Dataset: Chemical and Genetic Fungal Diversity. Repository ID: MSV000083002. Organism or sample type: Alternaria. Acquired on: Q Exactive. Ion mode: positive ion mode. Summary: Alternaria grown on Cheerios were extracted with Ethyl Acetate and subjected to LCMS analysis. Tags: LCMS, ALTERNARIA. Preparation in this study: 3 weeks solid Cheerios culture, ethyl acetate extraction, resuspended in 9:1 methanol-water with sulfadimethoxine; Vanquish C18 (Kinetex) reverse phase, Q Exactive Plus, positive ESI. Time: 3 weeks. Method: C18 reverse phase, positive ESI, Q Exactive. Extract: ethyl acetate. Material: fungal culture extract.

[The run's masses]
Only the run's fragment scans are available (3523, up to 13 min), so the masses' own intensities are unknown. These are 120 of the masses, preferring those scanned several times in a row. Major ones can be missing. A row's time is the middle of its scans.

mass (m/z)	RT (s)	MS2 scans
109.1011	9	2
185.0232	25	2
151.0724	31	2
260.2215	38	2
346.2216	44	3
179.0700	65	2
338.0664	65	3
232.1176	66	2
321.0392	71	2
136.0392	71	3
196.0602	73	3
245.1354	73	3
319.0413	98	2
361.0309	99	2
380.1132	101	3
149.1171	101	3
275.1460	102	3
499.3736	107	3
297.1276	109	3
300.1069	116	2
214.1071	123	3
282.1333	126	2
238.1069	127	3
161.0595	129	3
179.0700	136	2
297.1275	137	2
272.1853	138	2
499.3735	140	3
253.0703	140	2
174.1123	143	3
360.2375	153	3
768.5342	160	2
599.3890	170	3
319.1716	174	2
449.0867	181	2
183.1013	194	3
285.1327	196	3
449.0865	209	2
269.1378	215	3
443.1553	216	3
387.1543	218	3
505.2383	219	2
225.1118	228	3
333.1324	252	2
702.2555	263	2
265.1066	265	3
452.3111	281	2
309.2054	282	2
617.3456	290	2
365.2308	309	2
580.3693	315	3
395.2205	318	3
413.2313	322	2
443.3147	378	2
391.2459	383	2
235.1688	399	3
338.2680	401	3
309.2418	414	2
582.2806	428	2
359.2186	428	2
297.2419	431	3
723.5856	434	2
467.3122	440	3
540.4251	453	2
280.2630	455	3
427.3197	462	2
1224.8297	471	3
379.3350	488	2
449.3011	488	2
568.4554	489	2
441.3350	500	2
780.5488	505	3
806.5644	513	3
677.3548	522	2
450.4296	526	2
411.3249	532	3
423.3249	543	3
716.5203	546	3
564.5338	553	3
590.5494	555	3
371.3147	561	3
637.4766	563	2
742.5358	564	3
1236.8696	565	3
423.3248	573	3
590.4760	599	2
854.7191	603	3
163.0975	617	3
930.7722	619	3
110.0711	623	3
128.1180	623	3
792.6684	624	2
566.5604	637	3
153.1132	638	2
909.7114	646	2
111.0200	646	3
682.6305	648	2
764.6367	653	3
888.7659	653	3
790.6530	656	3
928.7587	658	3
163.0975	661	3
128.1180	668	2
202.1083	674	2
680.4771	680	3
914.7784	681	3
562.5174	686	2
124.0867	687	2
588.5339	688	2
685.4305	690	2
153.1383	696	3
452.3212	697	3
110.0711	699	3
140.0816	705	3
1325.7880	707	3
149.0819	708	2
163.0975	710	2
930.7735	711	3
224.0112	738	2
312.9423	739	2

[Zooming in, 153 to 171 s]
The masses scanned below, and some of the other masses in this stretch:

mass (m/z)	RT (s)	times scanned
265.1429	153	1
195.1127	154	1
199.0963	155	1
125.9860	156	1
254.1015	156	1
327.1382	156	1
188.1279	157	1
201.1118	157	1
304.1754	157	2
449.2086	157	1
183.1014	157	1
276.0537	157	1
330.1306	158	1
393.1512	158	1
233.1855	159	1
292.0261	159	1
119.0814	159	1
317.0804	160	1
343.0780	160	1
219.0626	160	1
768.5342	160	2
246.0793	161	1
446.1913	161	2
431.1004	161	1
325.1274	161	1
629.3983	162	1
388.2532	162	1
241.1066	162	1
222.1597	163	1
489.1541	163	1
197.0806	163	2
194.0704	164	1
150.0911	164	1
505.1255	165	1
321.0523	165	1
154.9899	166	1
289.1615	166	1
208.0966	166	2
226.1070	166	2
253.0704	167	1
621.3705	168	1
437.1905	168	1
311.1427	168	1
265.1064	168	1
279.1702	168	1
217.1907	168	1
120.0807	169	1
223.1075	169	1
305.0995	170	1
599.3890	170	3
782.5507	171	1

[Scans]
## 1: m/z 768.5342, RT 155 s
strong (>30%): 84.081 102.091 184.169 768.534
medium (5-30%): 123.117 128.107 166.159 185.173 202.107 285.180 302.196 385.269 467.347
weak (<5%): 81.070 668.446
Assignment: Small ions: 166.159 C11H20N+, 128.107 C7H14NO+, 123.117 C9H15+, 102.091 C5H12NO+, 84.081 C5H10N+. Often a marker: 84.081 (lysine or pipecolate immonium); isomers are possible.

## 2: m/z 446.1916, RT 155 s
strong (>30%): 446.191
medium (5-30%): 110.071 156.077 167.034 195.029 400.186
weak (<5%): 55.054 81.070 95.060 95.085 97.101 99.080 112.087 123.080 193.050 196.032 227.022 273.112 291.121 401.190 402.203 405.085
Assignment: Likely formula C22H27N3O7 ([M+H]+, ion C22H28N3O7+).
Peaks:
  446.191 C22H28N3O7+ (precursor)
  400.186 C21H26N3O5+ (loss of CH2O2)
  291.121 C16H19O5+
  273.112 C16H17O4+
  195.029 C9H7O5+
  193.050 C10H9O4+
  167.034 C8H7O4+
  156.077 C6H10N3O2+
  123.080 C8H11O+
  112.087 C5H10N3+
  110.071 C5H8N3+
  99.080 C6H11O+
  97.101 C7H13+
  95.085 C7H11+
  95.060 C5H7N2+
  81.070 C6H9+
  55.054 C4H7+

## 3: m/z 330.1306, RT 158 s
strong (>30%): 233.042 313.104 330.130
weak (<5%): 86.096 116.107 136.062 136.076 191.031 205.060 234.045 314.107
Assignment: Ion formula probably C16H21NNaO5+. Another ion of the same compound would help confirm this.
Peaks:
  330.130 C16H21NNaO5+ (precursor)
  313.104 C16H18NaO5+ (loss of NH3)
  233.042 C10H10NaO5+ (loss of C6H11N)
  191.031 C8H8NaO4+
  136.076 C8H10NO+
  116.107 C6H14NO+
  86.096 C5H12N+

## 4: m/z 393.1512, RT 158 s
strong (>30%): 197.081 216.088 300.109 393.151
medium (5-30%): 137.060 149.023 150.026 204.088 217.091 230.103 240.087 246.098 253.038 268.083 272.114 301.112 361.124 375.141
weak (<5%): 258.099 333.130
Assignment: Composition C16H21N6O6+; not identified further. A better scan would help confirm this.
Peaks:
  393.151 C16H21N6O6+ (precursor)
  375.141 C16H19N6O5+ (loss of H2O)
  361.124 C15H17N6O5+ (loss of CH4O)
  333.130 C14H17N6O4+ (loss of C2H4O2)
  300.109 C14H14N5O3+ (loss of C2H7NO3)
  272.114 C13H14N5O2+
  268.083 C13H10N5O2+
  258.099 C12H12N5O2+
  246.098 C11H12N5O2+
  240.087 C12H10N5O+
  230.103 C11H12N5O+
  216.088 C10H10N5O+
  204.088 C9H10N5O+
  197.081 C10H13O4+
  149.023 C8H5O3+
  137.060 C8H9O2+

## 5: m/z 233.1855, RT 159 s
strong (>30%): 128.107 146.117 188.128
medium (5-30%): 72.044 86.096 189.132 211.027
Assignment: Composition C11H25N2O3+; not identified further.
Possible structures for C11H21NO3 [M+NH4]+ (probability):
  7-(butanoylamino)heptanoic acid, CCCC(=O)NCCCCCCC(=O)O: 18%
  not listed: 82%
Peaks:
  188.128 C9H18NO3+ (loss of C2H7N)
  146.117 C7H16NO2+ (loss of C4H9NO)
  128.107 C7H14NO+
  86.096 C5H12N+
  72.044 C3H6NO+

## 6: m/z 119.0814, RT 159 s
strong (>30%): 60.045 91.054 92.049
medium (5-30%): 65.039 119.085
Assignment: Composition C4H11N2O2+; not identified further.

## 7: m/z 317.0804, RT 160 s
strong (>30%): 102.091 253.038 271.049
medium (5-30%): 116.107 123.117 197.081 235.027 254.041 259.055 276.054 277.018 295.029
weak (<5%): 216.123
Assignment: Small ions: 123.117 C9H15+, 116.107 C6H14NO+, 102.091 C5H12NO+.

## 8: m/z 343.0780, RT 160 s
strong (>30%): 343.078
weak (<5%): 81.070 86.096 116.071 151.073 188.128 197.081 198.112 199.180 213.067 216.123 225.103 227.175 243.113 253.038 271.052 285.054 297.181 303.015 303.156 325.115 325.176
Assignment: Small ions: 116.071 C5H10NO2+, 86.096 C5H12N+, 81.070 C6H9+. Often a marker: 86.096 (leucine or isoleucine immonium); isomers are possible.

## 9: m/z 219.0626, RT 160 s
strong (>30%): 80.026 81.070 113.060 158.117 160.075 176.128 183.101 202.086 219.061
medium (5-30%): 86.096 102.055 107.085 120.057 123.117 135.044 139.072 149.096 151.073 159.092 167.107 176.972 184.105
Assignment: Small ions: 113.060 C6H9O2+, 107.085 C8H11+, 102.055 C4H8NO2+, 86.096 C5H12N+, 81.070 C6H9+. Often a marker: 86.096 (leucine or isoleucine immonium); isomers are possible.

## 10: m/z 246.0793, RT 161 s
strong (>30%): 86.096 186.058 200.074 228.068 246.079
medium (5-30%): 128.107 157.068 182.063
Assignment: Likely formula C10H15NO4S ([M+H]+, ion C10H16NO4S+).
Peaks:
  246.079 C10H16NO4S+ (precursor)
  228.068 C10H14NO3S+ (loss of H2O)
  200.074 C9H14NO2S+ (loss of CH2O2)
  186.058 C8H12NO2S+ (loss of C2H4O2)
  182.063 C9H12NOS+ (loss of CH2O2 + H2O)
  157.068 C8H13OS+ (loss of C2H3NO3)
  128.107 C7H14NO+
  86.096 C5H12N+

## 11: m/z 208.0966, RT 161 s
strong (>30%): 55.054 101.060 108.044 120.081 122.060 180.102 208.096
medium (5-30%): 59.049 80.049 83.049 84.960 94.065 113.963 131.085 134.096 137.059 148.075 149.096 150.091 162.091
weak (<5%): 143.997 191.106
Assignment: Composition C11H14NO3+; not identified further.
Peaks:
  208.096 C11H14NO3+ (precursor)
  180.102 C10H14NO2+ (loss of CO)
  162.091 C10H12NO+ (loss of CH2O2)
  150.091 C9H12NO+ (loss of C2H2O2)
  149.096 C10H13O+ (loss of CHNO2)
  148.075 C9H10NO+ (loss of C2H4O2)
  137.059 C8H9O2+ (loss of C3H5NO)
  134.096 C9H12N+ (loss of C2H2O3)
  131.085 C10H11+ (loss of CH3NO3)
  122.060 C7H8NO+ (loss of C4H6O2)
  120.081 C8H10N+ (loss of C3H4O3)
  108.044 C6H6NO+
  101.060 C5H9O2+
  94.065 C6H8N+
  83.049 C5H7O+
  80.049 C5H6N+
  59.049 C3H7O+
  55.054 C4H7+

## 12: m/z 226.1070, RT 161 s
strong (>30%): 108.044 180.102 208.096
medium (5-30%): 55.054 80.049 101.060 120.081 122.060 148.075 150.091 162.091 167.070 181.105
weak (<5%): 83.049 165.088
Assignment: Likely formula C11H15NO4 ([M+H]+, ion C11H16NO4+).
Possible structures for C11H15NO4 [M+H]+ (probability):
  5-[2-formyl-5-(hydroxymethyl)pyrrol-1-yl]pentanoic acid, O=Cc1ccc(CO)n1CCCCC(=O)O (in silico): 11%
  not listed: 89%
Peaks:
  208.096 C11H14NO3+ (loss of H2O)
  180.102 C10H14NO2+ (loss of CH2O2)
  167.070 C9H11O3+ (loss of C2H5NO)
  162.091 C10H12NO+ (loss of CH2O2 + H2O)
  150.091 C9H12NO+ (loss of C2H4O3)
  148.075 C9H10NO+ (loss of C2H6O3)
  122.060 C7H8NO+
  120.081 C8H10N+
  108.044 C6H6NO+
  101.060 C5H9O2+
  83.049 C5H7O+
  80.049 C5H6N+
  55.054 C4H7+

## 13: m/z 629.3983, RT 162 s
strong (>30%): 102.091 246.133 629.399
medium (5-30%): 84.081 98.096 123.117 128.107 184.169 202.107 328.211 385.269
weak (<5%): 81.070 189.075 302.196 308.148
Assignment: Ion formula probably C32H57N2O10+.
Possible structures for C32H56N2O10 [M+H]+ (probability):
  CC1(C)CC(OC(=O)CCC(=O)OCCOC(=O)CCC(=O)OC2CC(C)(C)N(CCO)C(C)(C)C2)CC(C)(C)N1CCO (in silico): 14%
  not listed: 86%
Peaks:
  629.399 C32H57N2O10+ (precursor)
  385.269 C20H37N2O5+
  328.211 C17H30NO5+
  308.148 C16H22NO5+
  302.196 C15H28NO5+
  246.133 C11H20NO5+
  202.107 C9H16NO4+
  189.075 C8H13O5+
  184.169 C11H22NO+
  128.107 C7H14NO+
  123.117 C9H15+
  102.091 C5H12NO+
  98.096 C6H12N+
  84.081 C5H10N+
  81.070 C6H9+

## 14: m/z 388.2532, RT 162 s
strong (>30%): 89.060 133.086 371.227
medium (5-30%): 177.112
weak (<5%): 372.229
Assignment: Octaethylene glycol, OCCOCCOCCOCCOCCOCCOCCOCCO; C16H34O9, [M+NH4]+. No standard was run.
Possible structures for C16H34O9 [M+NH4]+ (probability):
  Octaethylene glycol, OCCOCCOCCOCCOCCOCCOCCOCCO: 91%
  not listed: 9%
Peaks:
  371.227 C16H35O9+ (loss of NH3)
  177.112 C8H17O4+ (piece *CCOCCOCCOCCO)
  133.086 C6H13O3+ (piece *CCOCCOCCO)
  89.060 C4H9O2+ (piece *CCOCCO)

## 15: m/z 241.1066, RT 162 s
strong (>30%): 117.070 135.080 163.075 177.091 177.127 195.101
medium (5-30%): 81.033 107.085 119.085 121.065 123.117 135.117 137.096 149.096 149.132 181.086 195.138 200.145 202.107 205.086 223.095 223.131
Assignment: Likely formula C12H16O5 ([M+H]+, ion C12H17O5+).
Possible structures for C12H16O5 [M+H]+ (probability):
  2-carboxyethyl-5-furanpentanoic acid, O=C(O)CCCCc1ccc(CCC(=O)O)o1: 18%
  3-methyl-5-carboxypropyl-2-furanpropanoic acid, Cc1cc(CCCC(=O)O)oc1CCC(=O)O: 4%
  not listed: 78%
Peaks:
  223.095 C12H15O4+ (loss of H2O)
  205.086 C12H13O3+ (loss of 2 H2O)
  195.101 C11H15O3+ (loss of CH2O2)
  181.086 C10H13O3+ (loss of C2H4O2)
  177.091 C11H13O2+ (loss of CH2O2 + H2O)
  163.075 C10H11O2+ (loss of C2H6O3)
  149.096 C10H13O+ (loss of C2H4O4)
  137.096 C9H13O+
  135.117 C10H15+
  135.080 C9H11O+
  123.117 C9H15+
  121.065 C8H9O+
  119.085 C9H11+
  117.070 C9H9+
  107.085 C8H11+
  81.033 C5H5O+

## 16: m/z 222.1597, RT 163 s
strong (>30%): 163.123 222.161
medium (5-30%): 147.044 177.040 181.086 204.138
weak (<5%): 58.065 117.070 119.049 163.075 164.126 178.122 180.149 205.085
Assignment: Ion formula probably C12H20N3O+.
Peaks:
  222.161 C12H20N3O+ (precursor)
  180.149 C10H18N3+ (loss of C2H2O)
  178.122 C11H16NO+ (loss of CH4N2)
  163.123 C10H15N2+ (loss of C2H5NO)
  119.049 C8H7O+
  117.070 C9H9+
  58.065 C3H8N+

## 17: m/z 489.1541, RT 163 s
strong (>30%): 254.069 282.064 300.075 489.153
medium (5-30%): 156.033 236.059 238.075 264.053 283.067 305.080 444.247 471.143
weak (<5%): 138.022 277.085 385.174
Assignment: No confident match or formula.

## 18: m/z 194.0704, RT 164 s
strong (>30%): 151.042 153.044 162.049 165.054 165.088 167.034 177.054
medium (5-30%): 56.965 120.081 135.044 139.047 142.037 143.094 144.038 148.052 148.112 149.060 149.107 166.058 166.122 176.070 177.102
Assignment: Unassigned.

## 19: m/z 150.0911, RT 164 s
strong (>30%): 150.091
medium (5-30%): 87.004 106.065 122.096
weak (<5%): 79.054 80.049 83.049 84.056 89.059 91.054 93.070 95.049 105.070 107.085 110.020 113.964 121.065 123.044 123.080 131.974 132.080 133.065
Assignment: Composition C9H12NO+; not identified further.
Peaks:
  150.091 C9H12NO+ (precursor)
  133.065 C9H9O+ (loss of NH3)
  132.080 C9H10N+ (loss of H2O)
  123.080 C8H11O+ (loss of HCN)
  122.096 C8H12N+ (loss of CO)
  121.065 C8H9O+ (loss of CH3N)
  107.085 C8H11+ (loss of HNCO)
  106.065 C7H8N+ (loss of C2H4O)
  105.070 C8H9+ (loss of CH3NO)
  95.049 C6H7O+ (loss of C3H5N)
  93.070 C7H9+ (loss of C2H3NO)
  91.054 C7H7+ (loss of C2H5NO)
  83.049 C5H7O+ (loss of C4H5N)
  80.049 C5H6N+ (loss of C4H6O)
  79.054 C6H7+ (loss of C3H5NO)

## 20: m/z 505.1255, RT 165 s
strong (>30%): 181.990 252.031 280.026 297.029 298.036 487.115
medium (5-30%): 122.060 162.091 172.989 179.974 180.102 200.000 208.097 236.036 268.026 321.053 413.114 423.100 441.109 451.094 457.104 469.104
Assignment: Reads as iron adduct ion (FeC16H35NO11S+).

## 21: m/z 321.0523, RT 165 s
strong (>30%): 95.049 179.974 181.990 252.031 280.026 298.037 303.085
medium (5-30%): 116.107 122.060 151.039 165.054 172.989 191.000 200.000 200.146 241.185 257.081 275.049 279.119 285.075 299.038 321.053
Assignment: Reads as iron adduct ion (FeC13H17N2O4+).

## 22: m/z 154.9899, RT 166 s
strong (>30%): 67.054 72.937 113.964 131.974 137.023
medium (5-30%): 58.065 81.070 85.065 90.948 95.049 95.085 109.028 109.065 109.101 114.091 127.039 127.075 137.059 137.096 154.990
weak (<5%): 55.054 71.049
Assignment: Reads as iron adduct ion (FeC4H7N2O+).

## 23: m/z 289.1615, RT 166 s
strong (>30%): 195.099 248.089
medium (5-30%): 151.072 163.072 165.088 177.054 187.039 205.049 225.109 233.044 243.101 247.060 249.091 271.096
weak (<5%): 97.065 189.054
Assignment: Ion formula probably C10H21N6O4+. Some main peaks are unassigned, so the spectrum may be mixed.

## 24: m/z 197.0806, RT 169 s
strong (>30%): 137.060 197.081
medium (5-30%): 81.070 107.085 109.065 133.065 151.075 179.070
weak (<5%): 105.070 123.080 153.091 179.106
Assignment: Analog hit: Terrein | CCCC1CC(=O)C(=O)C1=O | [M+H]+ | delta +42.0106 | +C2H2O. 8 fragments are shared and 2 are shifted. Ion C10H13O4+, neutral C10H12O4. The scaffold is a hypothesis.
Peaks:
  197.081 C10H13O4+ (precursor)
  179.070 C10H11O3+ (loss of H2O)
  151.075 C9H11O2+ (loss of CH2O2)
  137.060 C8H9O2+ (loss of C2H4O2)
  133.065 C9H9O+ (loss of CH2O2 + H2O)
  123.080 C8H11O+ (loss of C2H2O3)
  109.065 C7H9O+ (loss of C3H4O3)
  81.070 C6H9+

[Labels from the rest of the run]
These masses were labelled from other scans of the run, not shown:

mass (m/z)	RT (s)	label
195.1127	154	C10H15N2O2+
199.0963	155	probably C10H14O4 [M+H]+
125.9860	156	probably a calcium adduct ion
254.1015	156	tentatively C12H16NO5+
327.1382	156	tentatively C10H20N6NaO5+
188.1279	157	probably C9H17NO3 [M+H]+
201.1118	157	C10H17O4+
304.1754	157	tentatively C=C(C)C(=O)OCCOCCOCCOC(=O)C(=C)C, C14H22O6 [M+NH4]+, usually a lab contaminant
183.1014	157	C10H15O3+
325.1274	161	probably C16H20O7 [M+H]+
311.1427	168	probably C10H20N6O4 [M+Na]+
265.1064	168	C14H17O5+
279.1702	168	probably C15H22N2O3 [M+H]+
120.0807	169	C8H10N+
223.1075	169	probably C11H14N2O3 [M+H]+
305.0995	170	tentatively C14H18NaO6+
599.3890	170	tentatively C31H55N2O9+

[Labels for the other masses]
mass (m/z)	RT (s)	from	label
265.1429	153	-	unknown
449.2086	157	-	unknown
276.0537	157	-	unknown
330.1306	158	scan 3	tentatively C16H21NNaO5+
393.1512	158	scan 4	probably C16H21N6O6+
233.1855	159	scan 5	C11H25N2O3+
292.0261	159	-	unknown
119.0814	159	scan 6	probably C4H11N2O2+
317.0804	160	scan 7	unknown
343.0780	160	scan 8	unknown
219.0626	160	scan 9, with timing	probably [M+Na]+ of the molecule that gives 197.0806 (C10H12O4)
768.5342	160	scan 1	unknown
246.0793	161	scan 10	probably C10H15NO4S [M+H]+
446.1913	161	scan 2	probably C22H27N3O7 [M+H]+
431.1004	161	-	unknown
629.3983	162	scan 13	tentatively C32H57N2O10+
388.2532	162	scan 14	Octaethylene glycol, C16H34O9 [M+NH4]+, usually a lab contaminant
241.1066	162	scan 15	probably C12H16O5 [M+H]+
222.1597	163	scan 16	tentatively C12H20N3O+
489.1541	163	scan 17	unknown
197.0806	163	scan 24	probably C10H12O4 [M+H]+
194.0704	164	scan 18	unknown
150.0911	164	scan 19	C9H12NO+
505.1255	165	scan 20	probably an iron adduct ion
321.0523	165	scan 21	probably an iron adduct ion
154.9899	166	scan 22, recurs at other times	probably an iron adduct ion (perhaps background, or a peak's tail)
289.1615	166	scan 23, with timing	probably [M+H]+ of the molecule that gives 311.1427 (C10H20N6O4)
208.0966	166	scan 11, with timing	probably [M+H-H2O]+ of the molecule that gives 226.1070 (C11H15NO4)
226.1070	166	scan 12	probably C11H15NO4 [M+H]+
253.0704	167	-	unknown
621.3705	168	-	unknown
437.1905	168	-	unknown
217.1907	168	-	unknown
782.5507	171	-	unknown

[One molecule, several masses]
- At 163 s, 2 masses probably come from one molecule, C10H12O4: 197.0806 [M+H]+ and 219.0626 [M+Na]+.
- At 166 s, 2 masses probably come from one molecule, C11H15NO4: 226.1070 [M+H]+ and 208.0966 [M+H-H2O]+.
- At 168 s, 2 masses probably come from one molecule, C10H20N6O4: 311.1427 [M+Na]+ and 289.1615 [M+H]+.